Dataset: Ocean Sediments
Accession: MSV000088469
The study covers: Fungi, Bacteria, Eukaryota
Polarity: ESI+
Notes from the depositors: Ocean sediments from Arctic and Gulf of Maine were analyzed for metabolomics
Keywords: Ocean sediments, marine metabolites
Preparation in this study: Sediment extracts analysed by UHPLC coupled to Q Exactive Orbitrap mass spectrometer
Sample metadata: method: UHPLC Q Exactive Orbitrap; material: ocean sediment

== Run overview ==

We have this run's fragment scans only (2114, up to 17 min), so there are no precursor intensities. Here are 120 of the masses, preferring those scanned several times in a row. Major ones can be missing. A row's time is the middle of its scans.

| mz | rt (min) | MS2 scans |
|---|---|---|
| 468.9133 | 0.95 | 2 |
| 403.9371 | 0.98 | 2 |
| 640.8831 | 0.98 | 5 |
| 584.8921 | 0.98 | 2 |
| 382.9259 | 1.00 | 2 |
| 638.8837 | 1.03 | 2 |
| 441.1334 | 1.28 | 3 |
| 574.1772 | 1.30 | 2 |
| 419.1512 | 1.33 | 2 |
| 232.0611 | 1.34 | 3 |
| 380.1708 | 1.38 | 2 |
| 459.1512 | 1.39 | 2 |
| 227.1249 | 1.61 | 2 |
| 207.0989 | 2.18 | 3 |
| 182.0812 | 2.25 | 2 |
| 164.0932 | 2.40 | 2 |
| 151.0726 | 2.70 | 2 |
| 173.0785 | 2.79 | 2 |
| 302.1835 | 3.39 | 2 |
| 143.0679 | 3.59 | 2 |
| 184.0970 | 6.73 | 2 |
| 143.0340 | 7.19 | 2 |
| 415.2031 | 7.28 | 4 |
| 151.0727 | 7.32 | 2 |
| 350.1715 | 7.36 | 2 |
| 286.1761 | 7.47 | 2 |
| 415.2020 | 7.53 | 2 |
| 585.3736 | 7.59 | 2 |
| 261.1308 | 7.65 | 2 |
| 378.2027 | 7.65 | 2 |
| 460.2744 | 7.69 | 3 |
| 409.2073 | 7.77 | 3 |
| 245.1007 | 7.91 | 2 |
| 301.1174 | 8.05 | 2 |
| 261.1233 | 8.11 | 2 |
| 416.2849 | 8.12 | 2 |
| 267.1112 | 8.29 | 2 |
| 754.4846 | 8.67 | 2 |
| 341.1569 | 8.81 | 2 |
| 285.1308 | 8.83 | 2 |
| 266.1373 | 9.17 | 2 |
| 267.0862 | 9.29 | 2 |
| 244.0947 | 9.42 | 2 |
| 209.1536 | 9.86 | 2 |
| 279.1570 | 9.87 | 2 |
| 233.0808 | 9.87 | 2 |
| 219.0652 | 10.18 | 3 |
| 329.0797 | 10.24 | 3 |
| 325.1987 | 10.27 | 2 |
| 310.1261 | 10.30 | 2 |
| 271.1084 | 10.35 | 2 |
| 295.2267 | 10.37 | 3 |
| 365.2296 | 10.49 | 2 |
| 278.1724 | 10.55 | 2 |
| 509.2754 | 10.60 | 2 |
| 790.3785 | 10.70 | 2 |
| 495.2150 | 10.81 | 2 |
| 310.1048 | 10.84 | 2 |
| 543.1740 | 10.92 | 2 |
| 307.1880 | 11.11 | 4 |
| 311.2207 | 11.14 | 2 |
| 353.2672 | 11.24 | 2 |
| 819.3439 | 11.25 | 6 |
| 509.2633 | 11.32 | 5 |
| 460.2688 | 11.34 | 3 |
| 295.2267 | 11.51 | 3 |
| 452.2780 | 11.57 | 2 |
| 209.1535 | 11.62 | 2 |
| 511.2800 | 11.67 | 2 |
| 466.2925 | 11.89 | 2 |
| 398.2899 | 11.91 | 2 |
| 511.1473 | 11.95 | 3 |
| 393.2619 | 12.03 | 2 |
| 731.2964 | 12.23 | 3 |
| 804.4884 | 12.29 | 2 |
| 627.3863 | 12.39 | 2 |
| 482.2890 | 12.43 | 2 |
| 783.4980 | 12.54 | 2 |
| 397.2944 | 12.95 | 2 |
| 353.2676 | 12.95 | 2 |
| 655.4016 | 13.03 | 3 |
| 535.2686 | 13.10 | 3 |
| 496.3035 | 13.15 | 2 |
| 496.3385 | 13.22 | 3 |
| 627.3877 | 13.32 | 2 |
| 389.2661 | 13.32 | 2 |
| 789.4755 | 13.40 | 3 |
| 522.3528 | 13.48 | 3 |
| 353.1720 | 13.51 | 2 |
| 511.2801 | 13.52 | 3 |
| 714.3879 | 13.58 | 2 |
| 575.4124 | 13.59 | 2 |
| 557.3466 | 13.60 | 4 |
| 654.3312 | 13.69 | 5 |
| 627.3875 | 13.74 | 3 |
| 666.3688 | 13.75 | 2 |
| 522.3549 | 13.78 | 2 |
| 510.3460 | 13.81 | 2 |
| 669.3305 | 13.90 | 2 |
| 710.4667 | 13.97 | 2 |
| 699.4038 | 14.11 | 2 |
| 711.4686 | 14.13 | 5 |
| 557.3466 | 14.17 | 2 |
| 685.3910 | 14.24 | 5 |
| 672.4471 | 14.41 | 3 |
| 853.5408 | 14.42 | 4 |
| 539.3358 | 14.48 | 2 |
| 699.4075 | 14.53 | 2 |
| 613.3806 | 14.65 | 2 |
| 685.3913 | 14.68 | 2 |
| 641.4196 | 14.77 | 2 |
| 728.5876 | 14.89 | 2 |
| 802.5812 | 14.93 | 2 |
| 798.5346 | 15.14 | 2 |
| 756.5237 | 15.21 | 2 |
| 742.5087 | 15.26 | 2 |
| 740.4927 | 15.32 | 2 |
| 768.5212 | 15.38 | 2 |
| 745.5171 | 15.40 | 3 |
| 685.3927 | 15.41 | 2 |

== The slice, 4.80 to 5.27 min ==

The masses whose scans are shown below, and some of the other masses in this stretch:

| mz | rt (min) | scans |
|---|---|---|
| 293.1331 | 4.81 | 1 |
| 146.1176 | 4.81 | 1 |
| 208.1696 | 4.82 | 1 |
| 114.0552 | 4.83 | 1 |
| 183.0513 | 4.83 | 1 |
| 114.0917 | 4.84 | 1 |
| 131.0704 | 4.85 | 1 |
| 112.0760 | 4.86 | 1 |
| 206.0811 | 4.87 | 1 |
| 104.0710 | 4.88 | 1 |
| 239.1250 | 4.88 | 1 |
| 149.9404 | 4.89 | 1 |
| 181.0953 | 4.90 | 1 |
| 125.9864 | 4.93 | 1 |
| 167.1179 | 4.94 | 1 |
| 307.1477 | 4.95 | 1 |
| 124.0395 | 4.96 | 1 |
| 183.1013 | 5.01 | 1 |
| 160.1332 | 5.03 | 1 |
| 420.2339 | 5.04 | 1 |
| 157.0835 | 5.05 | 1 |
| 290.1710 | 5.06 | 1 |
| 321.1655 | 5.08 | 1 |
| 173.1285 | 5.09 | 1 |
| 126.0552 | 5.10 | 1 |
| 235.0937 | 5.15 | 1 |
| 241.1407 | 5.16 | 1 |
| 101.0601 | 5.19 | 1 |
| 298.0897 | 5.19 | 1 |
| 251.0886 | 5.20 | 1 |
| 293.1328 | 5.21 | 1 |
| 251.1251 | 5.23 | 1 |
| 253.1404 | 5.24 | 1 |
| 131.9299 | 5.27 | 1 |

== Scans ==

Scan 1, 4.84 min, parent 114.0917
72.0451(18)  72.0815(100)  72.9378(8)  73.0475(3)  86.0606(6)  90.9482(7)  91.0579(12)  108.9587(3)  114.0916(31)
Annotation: C6H12NO+; most likely C6H11NO as [M+H]+. No structure assigned.
Peak assignments: 114.0916: C6H12NO+ precursor; 86.0606: C4H8NO+ loss of C2H4; 72.0815: C4H10N+ loss of C2H2O; 72.0451: C3H6NO+ loss of C3H6

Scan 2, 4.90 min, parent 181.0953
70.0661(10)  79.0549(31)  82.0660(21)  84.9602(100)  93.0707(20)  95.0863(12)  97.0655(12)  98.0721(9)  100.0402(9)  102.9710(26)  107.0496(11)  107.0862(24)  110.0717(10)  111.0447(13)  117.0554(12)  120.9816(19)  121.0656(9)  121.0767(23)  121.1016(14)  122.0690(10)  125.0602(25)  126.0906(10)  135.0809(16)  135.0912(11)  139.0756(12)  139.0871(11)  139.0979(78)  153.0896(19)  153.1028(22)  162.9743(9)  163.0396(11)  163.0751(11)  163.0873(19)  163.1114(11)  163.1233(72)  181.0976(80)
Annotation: Neutral losses: CH2O2 to 135.0912. Fragments with one fitting formula: 139.0979 C6H11N4+, 139.0871 C7H11N2O+, 110.0717 C5H8N3+, 97.0655 C6H9O+.

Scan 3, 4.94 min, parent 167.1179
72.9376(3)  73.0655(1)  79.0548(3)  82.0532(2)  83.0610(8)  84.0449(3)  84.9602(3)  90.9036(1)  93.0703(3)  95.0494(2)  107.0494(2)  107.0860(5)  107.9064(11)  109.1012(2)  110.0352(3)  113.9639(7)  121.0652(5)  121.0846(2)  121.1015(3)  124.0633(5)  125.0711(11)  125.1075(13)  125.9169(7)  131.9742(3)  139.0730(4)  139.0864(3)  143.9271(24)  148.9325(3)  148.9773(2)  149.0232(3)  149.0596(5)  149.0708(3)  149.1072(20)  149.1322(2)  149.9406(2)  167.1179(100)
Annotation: C9H15N2O+; most likely C9H14N2O as [M+H]+. No structure assigned.

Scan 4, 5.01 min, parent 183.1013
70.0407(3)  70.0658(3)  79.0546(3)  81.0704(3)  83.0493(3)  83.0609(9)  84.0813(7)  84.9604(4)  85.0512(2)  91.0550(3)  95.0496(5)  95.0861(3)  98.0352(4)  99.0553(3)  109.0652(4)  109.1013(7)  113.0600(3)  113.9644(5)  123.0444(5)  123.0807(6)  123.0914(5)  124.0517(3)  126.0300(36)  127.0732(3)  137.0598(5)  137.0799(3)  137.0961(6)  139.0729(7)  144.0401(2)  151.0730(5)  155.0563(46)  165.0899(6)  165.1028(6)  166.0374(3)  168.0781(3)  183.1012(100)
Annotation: Neutral losses: CH2O2 to 137.0961, C2H6O to 137.0598, C2H4O2 to 123.0807, C2H2O3 to 109.1013. Fragments with one fitting formula: 137.0961 C9H13O+, 123.0914 C7H11N2+, 123.0807 C8H11O+, 123.0444 C7H7O2+, 113.0600 C6H9O2+, 109.1013 C8H13+, 109.0652 C7H9O+, 95.0861 C7H11+, 95.0496 C6H7O+, 83.0493 C5H7O+, 81.0704 C6H9+, 79.0546 C6H7+.

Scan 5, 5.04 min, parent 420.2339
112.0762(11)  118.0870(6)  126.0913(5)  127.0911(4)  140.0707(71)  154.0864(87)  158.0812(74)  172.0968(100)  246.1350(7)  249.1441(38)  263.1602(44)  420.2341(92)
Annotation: Ranked ion formulas (unconfirmed): C18H34N3O8+ 0.52. If C18H34N3O8+: fragments: 263.1602 C11H23N2O5+, 246.1350 C11H20NO5+, 172.0968 C8H14NO3+, 158.0812 C7H12NO3+, 154.0864 C8H12NO2+, 140.0707 C7H10NO2+, 126.0913 C7H12NO+, 118.0870 C5H12NO2+, 112.0762 C6H10NO+.

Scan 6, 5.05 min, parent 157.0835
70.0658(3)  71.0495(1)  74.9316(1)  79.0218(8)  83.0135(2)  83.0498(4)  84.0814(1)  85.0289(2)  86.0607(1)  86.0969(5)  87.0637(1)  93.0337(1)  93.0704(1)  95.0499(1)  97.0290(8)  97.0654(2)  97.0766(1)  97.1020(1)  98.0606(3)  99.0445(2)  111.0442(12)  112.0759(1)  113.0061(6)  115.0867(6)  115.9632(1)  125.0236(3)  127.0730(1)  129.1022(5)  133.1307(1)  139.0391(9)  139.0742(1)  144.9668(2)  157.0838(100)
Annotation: Neutral losses: H2O to 139.0742, CH2O to 127.0730. Fragments with one fitting formula: 115.0867 C5H11N2O+, 112.0759 C6H10NO+, 111.0442 C6H7O2+, 99.0445 C5H7O2+, 98.0606 C5H8NO+, 97.0766 C5H9N2+, 97.0290 C5H5O2+, 86.0607 C4H8NO+, 85.0289 C4H5O2+, 84.0814 C5H10N+, 83.0498 C5H7O+, 83.0135 C4H3O2+.

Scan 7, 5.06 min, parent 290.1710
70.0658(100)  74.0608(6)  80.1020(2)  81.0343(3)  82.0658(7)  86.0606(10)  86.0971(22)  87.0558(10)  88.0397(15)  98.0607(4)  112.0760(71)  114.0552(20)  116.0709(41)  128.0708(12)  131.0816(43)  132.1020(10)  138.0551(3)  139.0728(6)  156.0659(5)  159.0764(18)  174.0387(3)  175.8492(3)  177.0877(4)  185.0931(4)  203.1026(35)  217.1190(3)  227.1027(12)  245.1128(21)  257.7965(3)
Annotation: Ion formula probably C12H24N3O5+.
Peak assignments: 245.1128: C10H17N2O5+ loss of C2H7N; 227.1027: C10H15N2O4+; 203.1026: C8H15N2O4+ loss of C4H9NO; 185.0931: C8H13N2O3+; 177.0877: C6H13N2O4+; 159.0764: C6H11N2O3+; 156.0659: C7H10NO3+; 132.1020: C6H14NO2+; 131.0816: C5H11N2O2+; 128.0708: C6H10NO2+; 116.0709: C5H10NO2+; 114.0552: C5H8NO2+; 112.0760: C6H10NO+; 88.0397: C3H6NO2+; 87.0558: C3H7N2O+; 86.0971: C5H12N+; 86.0606: C4H8NO+; 82.0658: C5H8N+; 74.0608: C3H8NO+; 70.0658: C4H8N+

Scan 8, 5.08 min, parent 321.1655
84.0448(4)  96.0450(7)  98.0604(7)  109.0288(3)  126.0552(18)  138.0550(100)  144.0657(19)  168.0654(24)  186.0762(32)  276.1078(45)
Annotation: Composition C13H25N2O7+; not identified further. Class: Organooxygen compounds.
Peak assignments: 276.1078: C11H18NO7+ loss of C2H7N; 186.0762: C8H12NO4+; 168.0654: C8H10NO3+; 144.0657: C6H10NO3+; 138.0550: C7H8NO2+; 126.0552: C6H8NO2+; 98.0604: C5H8NO+; 96.0450: C5H6NO+

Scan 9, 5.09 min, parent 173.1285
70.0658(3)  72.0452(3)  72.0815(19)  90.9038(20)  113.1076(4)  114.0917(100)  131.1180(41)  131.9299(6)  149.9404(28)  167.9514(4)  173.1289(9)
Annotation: [M+H]+ of C8H16N2O2. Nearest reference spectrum N-(4-acetamidobutyl)acetamide, CC(=O)NCCCCNC(C)=O; the fit is partial, so an isomer is as likely. Belongs to Organic acids and derivatives / Carboxylic acids and derivatives.
Peak assignments: 173.1289: C8H17N2O2+ precursor; 131.1180: C6H15N2O+ loss of C2H2O; 114.0917: C6H12NO+ loss of C2H5NO; 113.1076: C6H13N2+ loss of C2H4O2; 72.0815: C4H10N+; 72.0452: C3H6NO+

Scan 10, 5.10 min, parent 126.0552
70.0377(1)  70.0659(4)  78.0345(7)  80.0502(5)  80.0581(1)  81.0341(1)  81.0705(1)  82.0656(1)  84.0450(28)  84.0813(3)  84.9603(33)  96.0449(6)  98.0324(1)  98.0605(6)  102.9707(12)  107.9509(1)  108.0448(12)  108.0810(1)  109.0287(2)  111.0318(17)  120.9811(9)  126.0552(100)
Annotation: C6H8NO2+; most likely C6H7NO2 as [M+H]+. No structure assigned.
Ranked candidates for C6H7NO2 [M+H]+: 1-(3-hydroxy-1H-pyrrol-2-yl)ethanone, CC(=O)c1[nH]ccc1O: 0.04; CC(=O)c1cc[nH]c1O (in silico): 0.04; 1-(5-hydroxy-1H-pyrrol-2-yl)ethanone, CC(=O)c1ccc(O)[nH]1: 0.04; other: 0.88
Peak assignments: 126.0552: C6H8NO2+ precursor; 111.0318: C5H5NO2+•; 109.0287: C6H5O2+ loss of NH3; 108.0448: C6H6NO+ loss of H2O; 98.0605: C5H8NO+ loss of CO; 96.0449: C5H6NO+ loss of CH2O; 84.0450: C4H6NO+ loss of C2H2O; 81.0341: C5H5O+ loss of CH3NO; 80.0502: C5H6N+ loss of CH2O2; 78.0345: C5H4N+ loss of CH4O2; 70.0659: C4H8N+ loss of C2O2

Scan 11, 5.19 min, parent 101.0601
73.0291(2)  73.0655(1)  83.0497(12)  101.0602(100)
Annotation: C5H9O2+; most likely C5H8O2 as [M+H]+. No structure assigned.
Ranked candidates for C5H8O2 [M+H]+: 2(3H)-Furanone, dihydro-3-methyl-, (R)-, CC1CCOC1=O: 0.14; Gamma-Valerolactone, CC1CCC(=O)O1: 0.14; 1,5-dioxaspiro[3.3]heptane, C1CC2(CCO2)O1: 0.14; 2-ethenyloxetan-2-ol, C=CC1(O)CCO1: 0.09; Ethyl acrylate, C=CC(=O)OCC: 0.06; other: 0.43
Peak assignments: 101.0602: C5H9O2+ precursor; 83.0497: C5H7O+ loss of H2O; 73.0655: C4H9O+ loss of CO; 73.0291: C3H5O2+ loss of C2H4

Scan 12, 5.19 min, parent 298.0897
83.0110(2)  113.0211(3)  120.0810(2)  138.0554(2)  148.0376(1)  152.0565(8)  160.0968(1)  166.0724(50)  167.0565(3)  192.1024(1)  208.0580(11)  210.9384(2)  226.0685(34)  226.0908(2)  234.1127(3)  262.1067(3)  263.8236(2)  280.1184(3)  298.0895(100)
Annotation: C11H17NNaO7+; most likely C11H17NO7 as [M+Na]+. No structure assigned.
Ranked candidates for C11H17NO7 [M+Na]+: CC(O)=NC1C2OCC(O2)C(O)C1OC(C)C(=O)O: 0.25; CC(=O)NC1C2COC(O2)C(O)C1OC(C)C(=O)O: 0.10; C=CC(=O)OC(C(C=O)NC(C)=O)C(O)C(O)CO: 0.05; other: 0.60
Peak assignments: 298.0895: C11H17NNaO7+ precursor; 226.0685: C8H13NNaO5+ loss of C3H4O2; 208.0580: C8H11NNaO4+ loss of C3H6O3; 152.0565: C4H10NO5+; 113.0211: C3H6NaO3+; 83.0110: C2H4NaO2+

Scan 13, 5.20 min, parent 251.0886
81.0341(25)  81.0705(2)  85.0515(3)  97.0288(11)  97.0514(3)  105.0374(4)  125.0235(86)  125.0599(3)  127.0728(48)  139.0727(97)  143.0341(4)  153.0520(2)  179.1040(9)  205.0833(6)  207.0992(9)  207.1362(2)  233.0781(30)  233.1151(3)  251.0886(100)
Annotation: Ion formula probably C9H11N6O3+.
Peak assignments: 251.0886: C9H11N6O3+ precursor; 233.0781: C9H9N6O2+ loss of H2O; 207.0992: C8H11N6O+ loss of CO2; 205.0833: C8H9N6O+ loss of CH2O2; 179.1040: C7H11N6+ loss of C2O3; 97.0288: C5H5O2+; 81.0341: C5H5O+

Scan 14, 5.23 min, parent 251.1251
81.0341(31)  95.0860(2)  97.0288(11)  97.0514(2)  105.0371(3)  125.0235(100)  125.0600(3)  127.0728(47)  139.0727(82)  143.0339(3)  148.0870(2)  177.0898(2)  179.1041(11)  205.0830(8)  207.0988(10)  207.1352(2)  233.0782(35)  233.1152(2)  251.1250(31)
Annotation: Ion formula probably C12H20NaO4+.
Peak assignments: 251.1250: C12H20NaO4+ precursor; 207.0988: C10H16NaO3+ loss of C2H4O; 205.0830: C10H14NaO3+ loss of C2H6O; 179.1041: C9H16NaO2+ loss of C3H4O2; 139.0727: C6H12NaO2+; 127.0728: C5H12NaO2+; 125.0235: C6H5O3+; 97.0288: C5H5O2+; 81.0341: C5H5O+

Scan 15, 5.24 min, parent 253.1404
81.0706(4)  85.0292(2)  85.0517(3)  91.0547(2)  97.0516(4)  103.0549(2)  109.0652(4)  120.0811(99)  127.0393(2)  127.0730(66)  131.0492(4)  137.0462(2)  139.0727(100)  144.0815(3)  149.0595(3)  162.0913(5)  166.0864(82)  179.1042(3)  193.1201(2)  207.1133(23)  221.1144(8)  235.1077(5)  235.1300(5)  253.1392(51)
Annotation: The ion at 127.0730 would be the monomer if this is a proton-bound dimer.

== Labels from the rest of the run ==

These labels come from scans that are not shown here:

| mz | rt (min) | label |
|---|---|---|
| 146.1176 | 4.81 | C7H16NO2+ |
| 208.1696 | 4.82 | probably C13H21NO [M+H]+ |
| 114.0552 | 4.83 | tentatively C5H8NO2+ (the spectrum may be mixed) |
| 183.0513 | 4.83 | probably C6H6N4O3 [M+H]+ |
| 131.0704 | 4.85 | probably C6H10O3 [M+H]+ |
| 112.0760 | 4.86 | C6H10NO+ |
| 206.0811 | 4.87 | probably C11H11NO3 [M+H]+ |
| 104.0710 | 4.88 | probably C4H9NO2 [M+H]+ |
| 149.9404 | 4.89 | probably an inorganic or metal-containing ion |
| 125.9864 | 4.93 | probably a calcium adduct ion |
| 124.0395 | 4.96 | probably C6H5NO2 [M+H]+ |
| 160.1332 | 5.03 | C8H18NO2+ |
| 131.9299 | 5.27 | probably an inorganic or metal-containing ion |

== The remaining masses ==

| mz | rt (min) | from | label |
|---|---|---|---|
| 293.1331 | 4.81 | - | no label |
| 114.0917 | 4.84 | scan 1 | probably C6H11NO [M+H]+ |
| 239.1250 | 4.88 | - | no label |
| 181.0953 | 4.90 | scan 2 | no label |
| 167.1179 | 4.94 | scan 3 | probably C9H14N2O [M+H]+ |
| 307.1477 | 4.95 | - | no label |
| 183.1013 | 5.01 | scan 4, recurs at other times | no label (perhaps background, or a peak's tail) |
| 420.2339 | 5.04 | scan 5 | no label |
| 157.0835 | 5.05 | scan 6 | no label |
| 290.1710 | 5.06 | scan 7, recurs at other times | tentatively C12H24N3O5+ (perhaps background, or a peak's tail) |
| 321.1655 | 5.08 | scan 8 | C13H25N2O7+ |
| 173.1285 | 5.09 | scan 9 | tentatively N-(4-acetamidobutyl)acetamide or an isomer, C8H16N2O2 [M+H]+ |
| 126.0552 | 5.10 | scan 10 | probably C6H7NO2 [M+H]+ |
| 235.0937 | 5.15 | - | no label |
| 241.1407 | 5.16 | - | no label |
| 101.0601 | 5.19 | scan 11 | probably C5H8O2 [M+H]+ |
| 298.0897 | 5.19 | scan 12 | probably C11H17NO7 [M+Na]+ |
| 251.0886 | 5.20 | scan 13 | tentatively C9H11N6O3+ |
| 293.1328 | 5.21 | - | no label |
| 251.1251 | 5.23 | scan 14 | tentatively C12H20NaO4+ |
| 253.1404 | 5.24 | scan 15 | no label |